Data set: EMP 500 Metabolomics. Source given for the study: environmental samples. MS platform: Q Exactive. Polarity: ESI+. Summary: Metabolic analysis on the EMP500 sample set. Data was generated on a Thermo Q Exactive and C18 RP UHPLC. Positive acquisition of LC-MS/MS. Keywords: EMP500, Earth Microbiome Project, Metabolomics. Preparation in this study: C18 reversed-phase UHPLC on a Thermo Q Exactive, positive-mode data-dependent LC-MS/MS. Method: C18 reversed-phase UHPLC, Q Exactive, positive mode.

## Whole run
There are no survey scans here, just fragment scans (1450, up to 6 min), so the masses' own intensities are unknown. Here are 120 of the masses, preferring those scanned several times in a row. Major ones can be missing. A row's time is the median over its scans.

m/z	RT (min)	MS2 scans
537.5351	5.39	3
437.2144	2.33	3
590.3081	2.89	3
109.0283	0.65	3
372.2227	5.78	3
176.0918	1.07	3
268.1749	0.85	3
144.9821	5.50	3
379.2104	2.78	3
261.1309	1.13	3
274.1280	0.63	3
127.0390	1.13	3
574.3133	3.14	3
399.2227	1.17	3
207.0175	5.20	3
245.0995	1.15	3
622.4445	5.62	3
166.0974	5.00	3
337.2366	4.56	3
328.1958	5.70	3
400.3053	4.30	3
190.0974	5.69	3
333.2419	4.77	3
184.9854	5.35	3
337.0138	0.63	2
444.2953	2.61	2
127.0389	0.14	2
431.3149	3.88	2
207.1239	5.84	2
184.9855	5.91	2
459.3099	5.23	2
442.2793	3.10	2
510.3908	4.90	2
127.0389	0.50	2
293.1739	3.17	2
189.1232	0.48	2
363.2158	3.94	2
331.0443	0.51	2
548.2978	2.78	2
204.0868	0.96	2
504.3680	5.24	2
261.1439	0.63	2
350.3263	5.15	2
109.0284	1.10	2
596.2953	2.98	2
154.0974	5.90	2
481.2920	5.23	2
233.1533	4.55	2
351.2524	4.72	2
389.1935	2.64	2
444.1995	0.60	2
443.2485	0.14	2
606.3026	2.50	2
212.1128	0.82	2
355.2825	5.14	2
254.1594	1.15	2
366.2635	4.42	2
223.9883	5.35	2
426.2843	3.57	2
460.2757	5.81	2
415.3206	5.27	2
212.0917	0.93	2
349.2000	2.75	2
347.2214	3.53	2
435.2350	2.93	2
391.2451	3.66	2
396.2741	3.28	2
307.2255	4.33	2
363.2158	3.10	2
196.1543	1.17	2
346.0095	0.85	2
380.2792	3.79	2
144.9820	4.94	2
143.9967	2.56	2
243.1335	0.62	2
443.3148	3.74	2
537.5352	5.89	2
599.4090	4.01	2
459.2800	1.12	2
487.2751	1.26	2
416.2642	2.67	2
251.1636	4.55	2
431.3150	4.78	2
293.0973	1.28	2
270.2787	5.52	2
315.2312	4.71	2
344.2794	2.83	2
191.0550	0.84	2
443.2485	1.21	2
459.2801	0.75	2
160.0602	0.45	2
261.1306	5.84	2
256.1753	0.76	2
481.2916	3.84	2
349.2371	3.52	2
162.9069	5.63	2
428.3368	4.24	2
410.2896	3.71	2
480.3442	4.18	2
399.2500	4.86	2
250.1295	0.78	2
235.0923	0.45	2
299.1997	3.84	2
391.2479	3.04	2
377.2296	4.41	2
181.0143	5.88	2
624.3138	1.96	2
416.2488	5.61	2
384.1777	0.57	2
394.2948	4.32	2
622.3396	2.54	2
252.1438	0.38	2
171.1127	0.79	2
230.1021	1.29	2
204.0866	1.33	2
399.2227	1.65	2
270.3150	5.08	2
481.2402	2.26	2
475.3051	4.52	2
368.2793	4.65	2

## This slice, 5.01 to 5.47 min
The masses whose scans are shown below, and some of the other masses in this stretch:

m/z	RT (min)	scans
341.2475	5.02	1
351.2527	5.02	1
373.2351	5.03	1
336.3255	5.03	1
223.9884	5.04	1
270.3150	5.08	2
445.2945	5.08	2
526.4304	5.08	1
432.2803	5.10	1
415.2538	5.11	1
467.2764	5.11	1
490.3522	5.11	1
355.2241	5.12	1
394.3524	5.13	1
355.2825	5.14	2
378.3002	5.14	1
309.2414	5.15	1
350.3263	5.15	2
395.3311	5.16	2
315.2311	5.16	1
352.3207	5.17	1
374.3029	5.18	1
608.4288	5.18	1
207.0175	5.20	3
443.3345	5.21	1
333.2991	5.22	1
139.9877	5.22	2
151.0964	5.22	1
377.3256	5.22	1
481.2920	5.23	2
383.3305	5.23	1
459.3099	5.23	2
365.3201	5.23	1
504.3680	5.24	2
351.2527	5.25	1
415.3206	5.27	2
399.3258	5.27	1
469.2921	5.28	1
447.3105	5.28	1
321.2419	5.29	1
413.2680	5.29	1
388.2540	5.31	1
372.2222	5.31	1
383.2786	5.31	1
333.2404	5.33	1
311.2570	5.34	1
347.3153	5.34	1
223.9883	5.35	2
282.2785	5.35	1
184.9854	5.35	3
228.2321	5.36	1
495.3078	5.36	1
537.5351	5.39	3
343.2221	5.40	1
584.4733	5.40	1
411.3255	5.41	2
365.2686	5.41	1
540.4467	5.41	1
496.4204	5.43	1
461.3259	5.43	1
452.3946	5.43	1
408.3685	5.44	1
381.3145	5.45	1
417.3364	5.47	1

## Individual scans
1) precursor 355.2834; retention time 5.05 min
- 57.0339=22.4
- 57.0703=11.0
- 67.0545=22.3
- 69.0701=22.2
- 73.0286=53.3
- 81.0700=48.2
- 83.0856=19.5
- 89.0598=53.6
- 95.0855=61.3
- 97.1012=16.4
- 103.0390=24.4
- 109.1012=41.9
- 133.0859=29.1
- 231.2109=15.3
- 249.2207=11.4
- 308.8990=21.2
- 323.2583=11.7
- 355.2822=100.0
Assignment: C21H39O4+; most likely C21H38O4 as [M+H]+. No structure assigned. A better scan would help confirm this. Estimated probability 0.81.
Peak formulas, by exact mass:
  57.0339: C3H5O+
  57.0703: C4H9+
  67.0545: C5H7+
  69.0701: C5H9+
  73.0286: C3H5O2+
  81.0700: C6H9+
  83.0856: C6H11+
  95.0855: C7H11+
  97.1012: C7H13+
  103.0390: C4H7O3+
  109.1012: C8H13+
  249.2207: C17H29O+
  323.2583: C20H35O3+
  355.2822: C21H39O4+ (precursor)

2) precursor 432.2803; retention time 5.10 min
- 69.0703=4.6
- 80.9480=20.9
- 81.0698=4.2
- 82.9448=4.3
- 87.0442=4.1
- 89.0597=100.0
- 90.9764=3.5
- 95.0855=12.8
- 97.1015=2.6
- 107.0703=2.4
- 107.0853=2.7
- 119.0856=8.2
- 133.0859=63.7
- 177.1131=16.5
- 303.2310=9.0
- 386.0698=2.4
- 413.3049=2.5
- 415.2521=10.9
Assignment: Likely Nonaethylene glycol, OCCOCCOCCOCCOCCOCCOCCOCCOCCO (C18H38O10, [M+NH4]+). Estimated probability 0.84. Likely class: Organooxygen compounds.
Peak formulas, by exact mass:
  69.0703: C5H9+
  81.0698: C6H9+
  87.0442: C4H7O2+
  89.0597: C4H9O2+ (piece *CCOCCO)
  95.0855: C7H11+
  119.0856: C9H11+
  133.0859: C6H13O3+ (piece *CCOCCOCCO)
  415.2521: C18H39O10+
Candidates for C18H38O10 [M+NH4]+, with the chance of each:
  Nonaethylene glycol, OCCOCCOCCOCCOCCOCCOCCOCCOCCO (0.84)
  other (0.16)

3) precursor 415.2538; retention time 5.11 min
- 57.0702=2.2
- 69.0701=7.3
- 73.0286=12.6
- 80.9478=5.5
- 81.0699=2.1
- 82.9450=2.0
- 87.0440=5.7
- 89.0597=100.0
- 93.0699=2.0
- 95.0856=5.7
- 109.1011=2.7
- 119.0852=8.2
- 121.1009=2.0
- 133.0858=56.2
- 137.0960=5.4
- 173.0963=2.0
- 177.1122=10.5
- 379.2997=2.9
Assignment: Likely Nonaethylene glycol, OCCOCCOCCOCCOCCOCCOCCOCCOCCO (C18H38O10, [M+H]+). Estimated probability 0.86.
Peak formulas, by exact mass:
  69.0701: C5H9+
  73.0286: C3H5O2+
  87.0440: C4H7O2+
  89.0597: C4H9O2+ (piece *CCOCCO)
  95.0856: C7H11+
  119.0852: C9H11+
  133.0858: C6H13O3+ (piece *CCOCCOCCO)
  137.0960: C9H13O+
  177.1122: C8H17O4+ (piece *CCOCCOCCOCCO)
Candidates for C18H38O10 [M+H]+, with the chance of each:
  Nonaethylene glycol, OCCOCCOCCOCCOCCOCCOCCOCCOCCO (0.86)
  other (0.14)

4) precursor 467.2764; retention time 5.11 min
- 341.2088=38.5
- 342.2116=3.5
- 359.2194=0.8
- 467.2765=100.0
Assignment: C27H40NaO5+; most likely C27H40O5 as [M+Na]+. No structure assigned. This ion alone may not settle the call. Estimated probability 0.75.
Peak formulas, by exact mass:
  341.2088: C20H30NaO3+
  467.2765: C27H40NaO5+ (precursor)

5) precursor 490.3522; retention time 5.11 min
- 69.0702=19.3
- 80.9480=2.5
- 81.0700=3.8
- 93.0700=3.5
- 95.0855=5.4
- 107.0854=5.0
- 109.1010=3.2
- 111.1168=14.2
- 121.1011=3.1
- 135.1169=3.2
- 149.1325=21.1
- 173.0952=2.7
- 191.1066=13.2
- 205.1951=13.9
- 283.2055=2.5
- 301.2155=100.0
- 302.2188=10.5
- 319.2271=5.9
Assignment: Tentative composition C29H48NO5+. Estimated probability 0.58.
Peak formulas, by exact mass:
  69.0702: C5H9+
  95.0855: C7H11+
  107.0854: C8H11+
  111.1168: C8H15+
  149.1325: C11H17+
  191.1066: C12H15O2+
  205.1951: C15H25+
  301.2155: C20H29O2+
  319.2271: C20H31O3+

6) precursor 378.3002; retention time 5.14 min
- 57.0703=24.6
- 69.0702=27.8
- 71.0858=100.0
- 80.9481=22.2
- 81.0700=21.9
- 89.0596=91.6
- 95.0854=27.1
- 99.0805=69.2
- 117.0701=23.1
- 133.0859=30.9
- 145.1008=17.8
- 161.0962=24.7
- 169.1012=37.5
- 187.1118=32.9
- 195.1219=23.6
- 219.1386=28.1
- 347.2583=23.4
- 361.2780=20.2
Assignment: Composition C23H40NO3+; not identified further. A better scan would help confirm this. Estimated probability 0.93.
Peak formulas, by exact mass:
  57.0703: C4H9+
  69.0702: C5H9+
  71.0858: C5H11+
  81.0700: C6H9+
  95.0854: C7H11+
  99.0805: C6H11O+
  117.0701: C9H9+
  145.1008: C11H13+
  161.0962: C11H13O+
  169.1012: C13H13+
  187.1118: C13H15O+
  219.1386: C14H19O2+
  347.2583: C22H35O3+

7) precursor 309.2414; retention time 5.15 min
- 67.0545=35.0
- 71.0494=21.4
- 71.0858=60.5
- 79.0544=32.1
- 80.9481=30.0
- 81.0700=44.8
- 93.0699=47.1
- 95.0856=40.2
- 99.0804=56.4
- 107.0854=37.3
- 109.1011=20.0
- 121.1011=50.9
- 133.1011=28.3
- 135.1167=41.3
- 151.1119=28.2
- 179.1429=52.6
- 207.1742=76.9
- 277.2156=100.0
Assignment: A weak lead: FA 18:3;O methyl ester, C19H32O3, [M+H]+. Estimated probability 0.63.
Peak formulas, by exact mass:
  67.0545: C5H7+
  71.0494: C4H7O+
  71.0858: C5H11+
  79.0544: C6H7+
  81.0700: C6H9+
  93.0699: C7H9+
  95.0856: C7H11+
  99.0804: C6H11O+
  107.0854: C8H11+
  109.1011: C8H13+
  121.1011: C9H13+
  133.1011: C10H13+
  135.1167: C10H15+
  151.1119: C10H15O+
  179.1429: C12H19O+
  207.1742: C14H23O+
  277.2156: C18H29O2+

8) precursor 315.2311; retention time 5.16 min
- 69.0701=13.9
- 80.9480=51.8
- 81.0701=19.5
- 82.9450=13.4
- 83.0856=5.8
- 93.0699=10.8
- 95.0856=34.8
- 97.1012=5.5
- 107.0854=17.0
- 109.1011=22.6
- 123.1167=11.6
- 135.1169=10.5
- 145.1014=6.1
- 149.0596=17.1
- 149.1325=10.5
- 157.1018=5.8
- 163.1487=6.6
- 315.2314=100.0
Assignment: Composition C21H31O2+; not identified further. Estimated probability 0.94.
Peak formulas, by exact mass:
  69.0701: C5H9+
  81.0701: C6H9+
  83.0856: C6H11+
  93.0699: C7H9+
  95.0856: C7H11+
  97.1012: C7H13+
  107.0854: C8H11+
  109.1011: C8H13+
  123.1167: C9H15+
  135.1169: C10H15+
  145.1014: C11H13+
  149.0596: C9H9O2+
  149.1325: C11H17+
  157.1018: C12H13+
  163.1487: C12H19+
  315.2314: C21H31O2+ (precursor)

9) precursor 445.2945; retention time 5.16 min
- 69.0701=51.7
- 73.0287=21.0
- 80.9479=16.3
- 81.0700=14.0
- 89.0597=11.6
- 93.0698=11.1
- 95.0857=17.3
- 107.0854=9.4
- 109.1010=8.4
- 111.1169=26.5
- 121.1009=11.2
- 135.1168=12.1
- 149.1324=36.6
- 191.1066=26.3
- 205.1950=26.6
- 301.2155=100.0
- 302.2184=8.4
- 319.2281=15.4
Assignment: Elutes with scan 4, and the two masses fit one molecule, C27H40O5, as [M+Na]+ there and [M+H]+ here. So this ion is probably C27H41O5+.
Peak formulas, by exact mass:
  69.0701: C5H9+
  73.0287: C3H5O2+
  81.0700: C6H9+
  93.0698: C7H9+
  95.0857: C7H11+
  107.0854: C8H11+
  109.1010: C8H13+
  111.1169: C8H15+
  121.1009: C9H13+
  135.1168: C10H15+
  149.1324: C11H17+
  191.1066: C12H15O2+
  205.1950: C15H25+
  301.2155: C20H29O2+
  319.2281: C20H31O3+
Candidates for C27H40O5 [M+H]+, with the chance of each:
  CC(C)CC=CC(C)C1CCC2C(=CC(=O)OC3(C)CCC(O)CC3=O)C(=O)CCC21C (0.38)
  other (0.62)

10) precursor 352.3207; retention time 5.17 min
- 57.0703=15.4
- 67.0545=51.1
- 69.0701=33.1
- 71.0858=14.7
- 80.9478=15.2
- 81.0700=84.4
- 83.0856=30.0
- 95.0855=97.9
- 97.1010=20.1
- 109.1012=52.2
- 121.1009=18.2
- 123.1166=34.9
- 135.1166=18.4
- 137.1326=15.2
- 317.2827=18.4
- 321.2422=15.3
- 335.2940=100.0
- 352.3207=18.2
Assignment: A weak lead: FA 22:3, C22H38O2, [M+NH4]+. Estimated probability 0.53.
Peak formulas, by exact mass:
  57.0703: C4H9+
  67.0545: C5H7+
  69.0701: C5H9+
  71.0858: C5H11+
  81.0700: C6H9+
  83.0856: C6H11+
  95.0855: C7H11+
  97.1010: C7H13+
  109.1012: C8H13+
  121.1009: C9H13+
  123.1166: C9H15+
  135.1166: C10H15+
  137.1326: C10H17+
  317.2827: C22H37O+
  335.2940: C22H39O2+
  352.3207: C22H42NO2+ (precursor)

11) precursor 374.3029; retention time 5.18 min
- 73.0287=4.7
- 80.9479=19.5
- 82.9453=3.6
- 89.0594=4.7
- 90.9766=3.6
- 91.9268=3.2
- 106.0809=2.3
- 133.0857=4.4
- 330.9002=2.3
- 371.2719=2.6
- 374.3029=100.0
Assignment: Composition C22H41NNaO2+; not identified further. This ion alone may not settle the call.

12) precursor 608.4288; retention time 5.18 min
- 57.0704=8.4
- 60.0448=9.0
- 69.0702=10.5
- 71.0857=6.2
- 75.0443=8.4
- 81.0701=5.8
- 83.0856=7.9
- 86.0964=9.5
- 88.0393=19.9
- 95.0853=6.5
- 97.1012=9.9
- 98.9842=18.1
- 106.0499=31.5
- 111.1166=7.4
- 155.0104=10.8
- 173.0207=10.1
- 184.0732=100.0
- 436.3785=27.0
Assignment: C31H63NO8P+; most likely C31H62NO8P as [M+H]+. No structure assigned. Estimated probability 0.75. Likely class: Glycerophospholipids.
Peak formulas, by exact mass:
  57.0704: C4H9+
  60.0448: C2H6NO+
  69.0702: C5H9+
  71.0857: C5H11+
  75.0443: C3H7O2+
  81.0701: C6H9+
  83.0856: C6H11+
  86.0964: C5H12N+
  88.0393: C3H6NO2+
  95.0853: C7H11+
  97.1012: C7H13+
  98.9842: H4O4P+
  106.0499: C3H8NO3+
  111.1166: C8H15+
  155.0104: C3H8O5P+
  173.0207: C3H10O6P+
  184.0732: C5H15NO4P+
  436.3785: C27H50NO3+

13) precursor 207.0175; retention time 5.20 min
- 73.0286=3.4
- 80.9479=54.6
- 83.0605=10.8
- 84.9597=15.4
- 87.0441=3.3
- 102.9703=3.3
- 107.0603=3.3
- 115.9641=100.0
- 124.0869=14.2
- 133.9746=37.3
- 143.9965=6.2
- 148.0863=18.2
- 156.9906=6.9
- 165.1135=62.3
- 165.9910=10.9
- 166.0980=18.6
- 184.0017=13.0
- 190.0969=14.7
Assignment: Small ions: 83.0605 C4H7N2+. No formula scored well. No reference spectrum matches.

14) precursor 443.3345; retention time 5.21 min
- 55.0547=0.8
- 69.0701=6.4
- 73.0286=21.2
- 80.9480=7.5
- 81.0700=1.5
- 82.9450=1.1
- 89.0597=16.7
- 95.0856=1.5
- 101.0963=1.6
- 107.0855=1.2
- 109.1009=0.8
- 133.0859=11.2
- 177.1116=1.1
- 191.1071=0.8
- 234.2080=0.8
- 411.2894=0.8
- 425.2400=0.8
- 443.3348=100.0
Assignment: C23H48NaO6+; most likely C23H48O6 as [M+Na]+. No structure assigned. This ion alone may not settle the call. Estimated probability 0.87.
Peak formulas, by exact mass:
  69.0701: C5H9+
  73.0286: C3H5O2+
  81.0700: C6H9+
  95.0856: C7H11+
  101.0963: C6H13O+
  107.0855: C8H11+
  443.3348: C23H48NaO6+ (precursor)

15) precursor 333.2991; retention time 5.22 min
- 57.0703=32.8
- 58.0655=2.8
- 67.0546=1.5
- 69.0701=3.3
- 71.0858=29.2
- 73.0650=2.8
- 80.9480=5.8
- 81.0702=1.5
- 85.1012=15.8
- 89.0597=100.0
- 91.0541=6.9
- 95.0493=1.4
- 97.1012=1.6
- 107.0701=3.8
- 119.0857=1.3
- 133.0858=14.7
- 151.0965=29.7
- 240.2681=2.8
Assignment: Tentatively 2-[2-(2-tridecoxyethoxy)ethoxy]ethanol, CCCCCCCCCCCCCOCCOCCOCCO or a related isomer (C19H40O4, [M+H]+). Estimated probability 0.64. Likely class: Organooxygen compounds.
Peak formulas, by exact mass:
  57.0703: C4H9+
  71.0858: C5H11+
  85.1012: C6H13+
  91.0541: C7H7+
  151.0965: C6H15O4+

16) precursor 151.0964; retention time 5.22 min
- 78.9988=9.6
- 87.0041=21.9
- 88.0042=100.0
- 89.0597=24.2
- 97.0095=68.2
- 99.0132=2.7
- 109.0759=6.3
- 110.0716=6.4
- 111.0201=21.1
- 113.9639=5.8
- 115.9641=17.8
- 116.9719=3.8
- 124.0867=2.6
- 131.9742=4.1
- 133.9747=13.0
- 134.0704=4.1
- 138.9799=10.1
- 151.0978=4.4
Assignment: Composition C6H15O4+; not identified further. Much of the strong signal is not assigned to this ion.

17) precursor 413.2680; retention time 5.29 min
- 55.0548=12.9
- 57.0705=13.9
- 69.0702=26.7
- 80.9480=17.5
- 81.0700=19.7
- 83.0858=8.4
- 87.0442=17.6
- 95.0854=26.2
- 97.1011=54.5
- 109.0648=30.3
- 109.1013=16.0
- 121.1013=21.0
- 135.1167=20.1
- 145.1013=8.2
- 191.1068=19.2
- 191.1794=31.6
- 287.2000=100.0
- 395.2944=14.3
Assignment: Tentative composition C26H37O4+. Estimated probability 0.59.
Peak formulas, by exact mass:
  55.0548: C4H7+
  57.0705: C4H9+
  69.0702: C5H9+
  81.0700: C6H9+
  83.0858: C6H11+
  87.0442: C4H7O2+
  95.0854: C7H11+
  97.1011: C7H13+
  109.0648: C7H9O+
  109.1013: C8H13+
  121.1013: C9H13+
  135.1167: C10H15+
  145.1013: C11H13+
  191.1068: C12H15O2+
  191.1794: C14H23+
  287.2000: C19H27O2+

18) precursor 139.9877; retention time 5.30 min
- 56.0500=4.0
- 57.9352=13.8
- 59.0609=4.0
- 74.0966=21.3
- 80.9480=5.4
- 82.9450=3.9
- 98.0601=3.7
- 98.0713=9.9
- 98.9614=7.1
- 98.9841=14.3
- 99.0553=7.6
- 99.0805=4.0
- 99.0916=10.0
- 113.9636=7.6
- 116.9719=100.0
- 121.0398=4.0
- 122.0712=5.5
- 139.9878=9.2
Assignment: Likely nickel adduct ion: NiC4H6N2+. Estimated probability 0.60.

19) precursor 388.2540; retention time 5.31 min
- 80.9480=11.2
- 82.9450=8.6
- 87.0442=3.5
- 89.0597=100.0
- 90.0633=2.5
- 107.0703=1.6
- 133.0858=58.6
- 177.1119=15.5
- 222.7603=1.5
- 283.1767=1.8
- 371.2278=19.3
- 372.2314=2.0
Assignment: Likely Octaethylene glycol, OCCOCCOCCOCCOCCOCCOCCOCCO (C16H34O9, [M+NH4]+). Estimated probability 0.89. Likely class: Organooxygen compounds.
Peak formulas, by exact mass:
  89.0597: C4H9O2+ (piece *CCOCCO)
  133.0858: C6H13O3+ (piece *CCOCCOCCO)
  177.1119: C8H17O4+ (piece *CCOCCOCCOCCO)
  371.2278: C16H35O9+
Candidates for C16H34O9 [M+NH4]+, with the chance of each:
  Octaethylene glycol, OCCOCCOCCOCCOCCOCCOCCOCCO (0.89)
  other (0.11)

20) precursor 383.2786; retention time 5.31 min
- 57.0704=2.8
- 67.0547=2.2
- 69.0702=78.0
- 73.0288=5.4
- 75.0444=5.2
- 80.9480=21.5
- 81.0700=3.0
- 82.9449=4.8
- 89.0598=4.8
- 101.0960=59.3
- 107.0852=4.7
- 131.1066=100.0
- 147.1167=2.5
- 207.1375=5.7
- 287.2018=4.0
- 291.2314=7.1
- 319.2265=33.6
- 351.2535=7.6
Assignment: C22H39O5+; most likely C22H38O5 as [M+H]+. No structure assigned. Estimated probability 0.85.
Peak formulas, by exact mass:
  69.0702: C5H9+
  73.0288: C3H5O2+
  75.0444: C3H7O2+
  101.0960: C6H13O+
  107.0852: C8H11+
  131.1066: C7H15O2+
  207.1375: C13H19O2+
  287.2018: C19H27O2+
  291.2314: C19H31O2+
  319.2265: C20H31O3+
  351.2535: C21H35O4+

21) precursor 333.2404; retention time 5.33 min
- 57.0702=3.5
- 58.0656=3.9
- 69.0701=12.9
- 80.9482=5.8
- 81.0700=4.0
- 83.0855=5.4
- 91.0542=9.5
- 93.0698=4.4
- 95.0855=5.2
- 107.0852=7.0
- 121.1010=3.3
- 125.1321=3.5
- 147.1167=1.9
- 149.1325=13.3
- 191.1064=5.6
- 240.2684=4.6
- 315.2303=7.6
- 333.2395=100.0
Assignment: Precursor loses H2O to 315.2303. Small ions: 149.1325 C11H17+, 147.1167 C11H15+, 125.1321 C9H17+, 121.1010 C9H13+, 107.0852 C8H11+, 95.0855 C7H11+, 93.0698 C7H9+, 91.0542 C7H7+, 83.0855 C6H11+, 81.0700 C6H9+, 69.0701 C5H9+, 58.0656 C3H8N+, 57.0702 C4H9+. Often a marker: 91.0542 (benzyl or tropylium); isomers are possible. No formula scored well. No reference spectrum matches.

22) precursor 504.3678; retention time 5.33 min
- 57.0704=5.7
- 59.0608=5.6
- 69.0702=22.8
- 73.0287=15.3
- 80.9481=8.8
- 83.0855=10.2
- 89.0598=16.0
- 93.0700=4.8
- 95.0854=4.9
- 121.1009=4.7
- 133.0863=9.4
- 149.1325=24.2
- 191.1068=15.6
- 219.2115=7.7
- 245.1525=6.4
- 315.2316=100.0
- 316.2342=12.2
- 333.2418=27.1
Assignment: C30H50NO5+; most likely C30H46O5 as [M+NH4]+. No structure assigned. Estimated probability 0.87.
Peak formulas, by exact mass:
  57.0704: C4H9+
  69.0702: C5H9+
  73.0287: C3H5O2+
  83.0855: C6H11+
  93.0700: C7H9+
  95.0854: C7H11+
  121.1009: C9H13+
  149.1325: C11H17+
  191.1068: C12H15O2+
  219.2115: C16H27+
  245.1525: C16H21O2+
  315.2316: C21H31O2+
  333.2418: C21H33O3+

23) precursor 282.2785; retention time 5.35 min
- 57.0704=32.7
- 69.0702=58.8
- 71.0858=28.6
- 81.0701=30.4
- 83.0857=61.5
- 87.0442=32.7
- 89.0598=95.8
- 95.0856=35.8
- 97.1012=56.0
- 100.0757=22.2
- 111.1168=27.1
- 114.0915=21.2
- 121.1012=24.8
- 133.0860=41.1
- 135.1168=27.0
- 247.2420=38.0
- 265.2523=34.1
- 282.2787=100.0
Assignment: Composition C18H36NO+; not identified further. Estimated probability 1.00. Likely class: Fatty Acyls.
Peak formulas, by exact mass:
  57.0704: C4H9+
  69.0702: C5H9+
  71.0858: C5H11+
  81.0701: C6H9+
  83.0857: C6H11+
  95.0856: C7H11+
  97.1012: C7H13+
  100.0757: C5H10NO+
  111.1168: C8H15+
  114.0915: C6H12NO+
  121.1012: C9H13+
  135.1168: C10H15+
  247.2420: C18H31+
  265.2523: C18H33O+
  282.2787: C18H36NO+ (precursor)

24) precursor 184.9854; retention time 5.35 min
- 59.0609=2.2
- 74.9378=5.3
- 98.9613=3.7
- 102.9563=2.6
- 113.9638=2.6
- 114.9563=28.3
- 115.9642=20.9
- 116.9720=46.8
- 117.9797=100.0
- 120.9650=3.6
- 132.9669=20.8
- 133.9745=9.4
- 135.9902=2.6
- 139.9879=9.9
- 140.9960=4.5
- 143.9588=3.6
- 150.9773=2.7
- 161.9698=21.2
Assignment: Reads as inorganic or metal-containing ion. Estimated probability 0.80.

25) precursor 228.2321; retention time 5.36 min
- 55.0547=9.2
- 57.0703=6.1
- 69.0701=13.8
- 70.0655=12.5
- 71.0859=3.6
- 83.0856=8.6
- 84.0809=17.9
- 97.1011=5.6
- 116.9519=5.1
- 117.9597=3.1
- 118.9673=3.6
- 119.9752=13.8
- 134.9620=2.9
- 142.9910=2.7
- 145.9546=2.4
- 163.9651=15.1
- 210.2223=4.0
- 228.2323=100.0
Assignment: C14H30NO+; most likely C14H29NO as [M+H]+. No structure assigned. Estimated probability 0.89.
Peak formulas, by exact mass:
  55.0547: C4H7+
  57.0703: C4H9+
  69.0701: C5H9+
  70.0655: C4H8N+
  71.0859: C5H11+
  83.0856: C6H11+
  84.0809: C5H10N+
  97.1011: C7H13+
  210.2223: C14H28N+
  228.2323: C14H30NO+ (precursor)

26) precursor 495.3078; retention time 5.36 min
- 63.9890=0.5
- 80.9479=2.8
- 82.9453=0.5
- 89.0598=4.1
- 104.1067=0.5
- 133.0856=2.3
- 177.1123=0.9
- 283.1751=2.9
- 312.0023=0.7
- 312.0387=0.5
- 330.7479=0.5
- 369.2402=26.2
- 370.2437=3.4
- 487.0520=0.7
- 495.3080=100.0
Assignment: Tentative composition C29H44NaO5+. Estimated probability 0.51.
Peak formulas, by exact mass:
  369.2402: C22H34NaO3+
  495.3080: C29H44NaO5+ (precursor)

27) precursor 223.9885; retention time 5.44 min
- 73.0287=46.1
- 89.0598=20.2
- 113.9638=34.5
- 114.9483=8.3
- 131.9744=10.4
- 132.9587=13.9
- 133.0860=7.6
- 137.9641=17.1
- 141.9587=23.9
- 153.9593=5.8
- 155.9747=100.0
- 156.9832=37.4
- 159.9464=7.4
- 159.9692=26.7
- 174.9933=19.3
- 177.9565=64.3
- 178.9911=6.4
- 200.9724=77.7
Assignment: Reads as inorganic or metal-containing ion. Estimated probability 0.80.

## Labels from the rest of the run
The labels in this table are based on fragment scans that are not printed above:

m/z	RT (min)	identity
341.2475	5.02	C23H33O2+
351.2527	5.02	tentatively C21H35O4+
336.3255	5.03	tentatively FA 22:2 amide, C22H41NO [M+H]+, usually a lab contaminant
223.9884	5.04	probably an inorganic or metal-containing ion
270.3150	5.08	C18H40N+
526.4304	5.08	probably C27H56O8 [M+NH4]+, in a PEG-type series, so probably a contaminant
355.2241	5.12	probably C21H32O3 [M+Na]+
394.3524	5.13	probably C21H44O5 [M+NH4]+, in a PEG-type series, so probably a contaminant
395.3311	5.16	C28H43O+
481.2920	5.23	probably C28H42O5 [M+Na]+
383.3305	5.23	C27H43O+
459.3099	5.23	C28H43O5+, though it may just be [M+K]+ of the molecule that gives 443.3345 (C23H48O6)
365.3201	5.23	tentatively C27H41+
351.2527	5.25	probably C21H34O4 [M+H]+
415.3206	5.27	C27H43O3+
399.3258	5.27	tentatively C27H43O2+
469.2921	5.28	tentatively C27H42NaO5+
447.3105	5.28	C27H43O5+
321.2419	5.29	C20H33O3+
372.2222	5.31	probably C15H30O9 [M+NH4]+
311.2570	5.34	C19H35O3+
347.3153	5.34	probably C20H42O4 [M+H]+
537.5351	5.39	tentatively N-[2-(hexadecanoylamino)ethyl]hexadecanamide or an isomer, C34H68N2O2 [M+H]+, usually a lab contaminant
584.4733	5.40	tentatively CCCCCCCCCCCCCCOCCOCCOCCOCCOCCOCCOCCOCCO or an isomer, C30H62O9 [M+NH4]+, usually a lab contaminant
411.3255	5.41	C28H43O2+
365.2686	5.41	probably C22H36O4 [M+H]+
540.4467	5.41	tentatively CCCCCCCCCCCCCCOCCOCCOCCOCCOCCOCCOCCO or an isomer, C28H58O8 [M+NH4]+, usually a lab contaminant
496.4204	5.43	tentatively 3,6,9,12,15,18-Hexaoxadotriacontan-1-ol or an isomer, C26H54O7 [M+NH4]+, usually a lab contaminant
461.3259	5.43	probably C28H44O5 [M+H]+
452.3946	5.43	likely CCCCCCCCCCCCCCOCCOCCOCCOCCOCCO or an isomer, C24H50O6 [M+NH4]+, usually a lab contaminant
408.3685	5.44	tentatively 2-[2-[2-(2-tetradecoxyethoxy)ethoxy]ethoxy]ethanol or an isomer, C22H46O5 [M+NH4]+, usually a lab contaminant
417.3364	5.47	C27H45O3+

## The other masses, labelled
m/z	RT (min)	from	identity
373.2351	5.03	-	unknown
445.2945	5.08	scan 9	probably C27H40O5 [M+H]+
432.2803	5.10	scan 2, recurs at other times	likely Nonaethylene glycol, C18H38O10 [M+NH4]+, usually a lab contaminant (perhaps background, or a peak's tail)
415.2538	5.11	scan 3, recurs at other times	likely Nonaethylene glycol, C18H38O10 [M+H]+, usually a lab contaminant (perhaps background, or a peak's tail)
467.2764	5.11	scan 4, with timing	probably [M+Na]+ of the molecule that gives 445.2945 (C27H40O5)
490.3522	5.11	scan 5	tentatively C29H48NO5+
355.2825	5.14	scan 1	probably C21H38O4 [M+H]+
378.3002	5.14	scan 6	probably C23H40NO3+
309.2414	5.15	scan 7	tentatively FA 18:3;O methyl ester, C19H32O3 [M+H]+
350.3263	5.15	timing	probably [M+NH4]+ of the molecule that gives 333.2991 (tentatively 2-[2-(2-tridecoxyethoxy)ethoxy]ethanol or an isomer), usually a lab contaminant
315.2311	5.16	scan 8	C21H31O2+
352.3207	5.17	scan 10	tentatively FA 22:3, C22H38O2 [M+NH4]+
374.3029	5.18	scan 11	probably C22H41NNaO2+
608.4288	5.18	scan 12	probably C31H62NO8P [M+H]+
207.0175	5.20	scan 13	unknown
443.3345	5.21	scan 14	probably C23H48O6 [M+Na]+
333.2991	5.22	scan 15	tentatively 2-[2-(2-tridecoxyethoxy)ethoxy]ethanol or an isomer, C19H40O4 [M+H]+, usually a lab contaminant
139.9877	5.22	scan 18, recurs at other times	probably a nickel adduct ion (perhaps background, or a peak's tail)
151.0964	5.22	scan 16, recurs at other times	probably C6H15O4+ (the spectrum may be mixed) (perhaps background, or a peak's tail)
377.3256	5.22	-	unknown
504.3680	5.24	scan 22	probably C30H46O5 [M+NH4]+
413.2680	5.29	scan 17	tentatively C26H37O4+
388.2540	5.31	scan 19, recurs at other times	likely Octaethylene glycol, C16H34O9 [M+NH4]+, usually a lab contaminant (perhaps background, or a peak's tail)
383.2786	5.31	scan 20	probably C22H38O5 [M+H]+
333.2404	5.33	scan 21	unknown
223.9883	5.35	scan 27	probably an inorganic or metal-containing ion
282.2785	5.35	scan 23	C18H36NO+
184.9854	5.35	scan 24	probably an inorganic or metal-containing ion
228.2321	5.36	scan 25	probably C14H29NO [M+H]+
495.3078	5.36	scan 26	tentatively C29H44NaO5+
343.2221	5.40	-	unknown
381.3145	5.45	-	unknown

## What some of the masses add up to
- At 5.08 min, 2 masses probably come from one molecule, C27H40O5: 445.2945 [M+H]+ and 467.2764 [M+Na]+.
- At 5.22 min, 2 masses probably come from one molecule, tentatively 2-[2-(2-tridecoxyethoxy)ethoxy]ethanol or an isomer (C19H40O4), usually a lab contaminant: 333.2991 [M+H]+ and 350.3263 [M+NH4]+.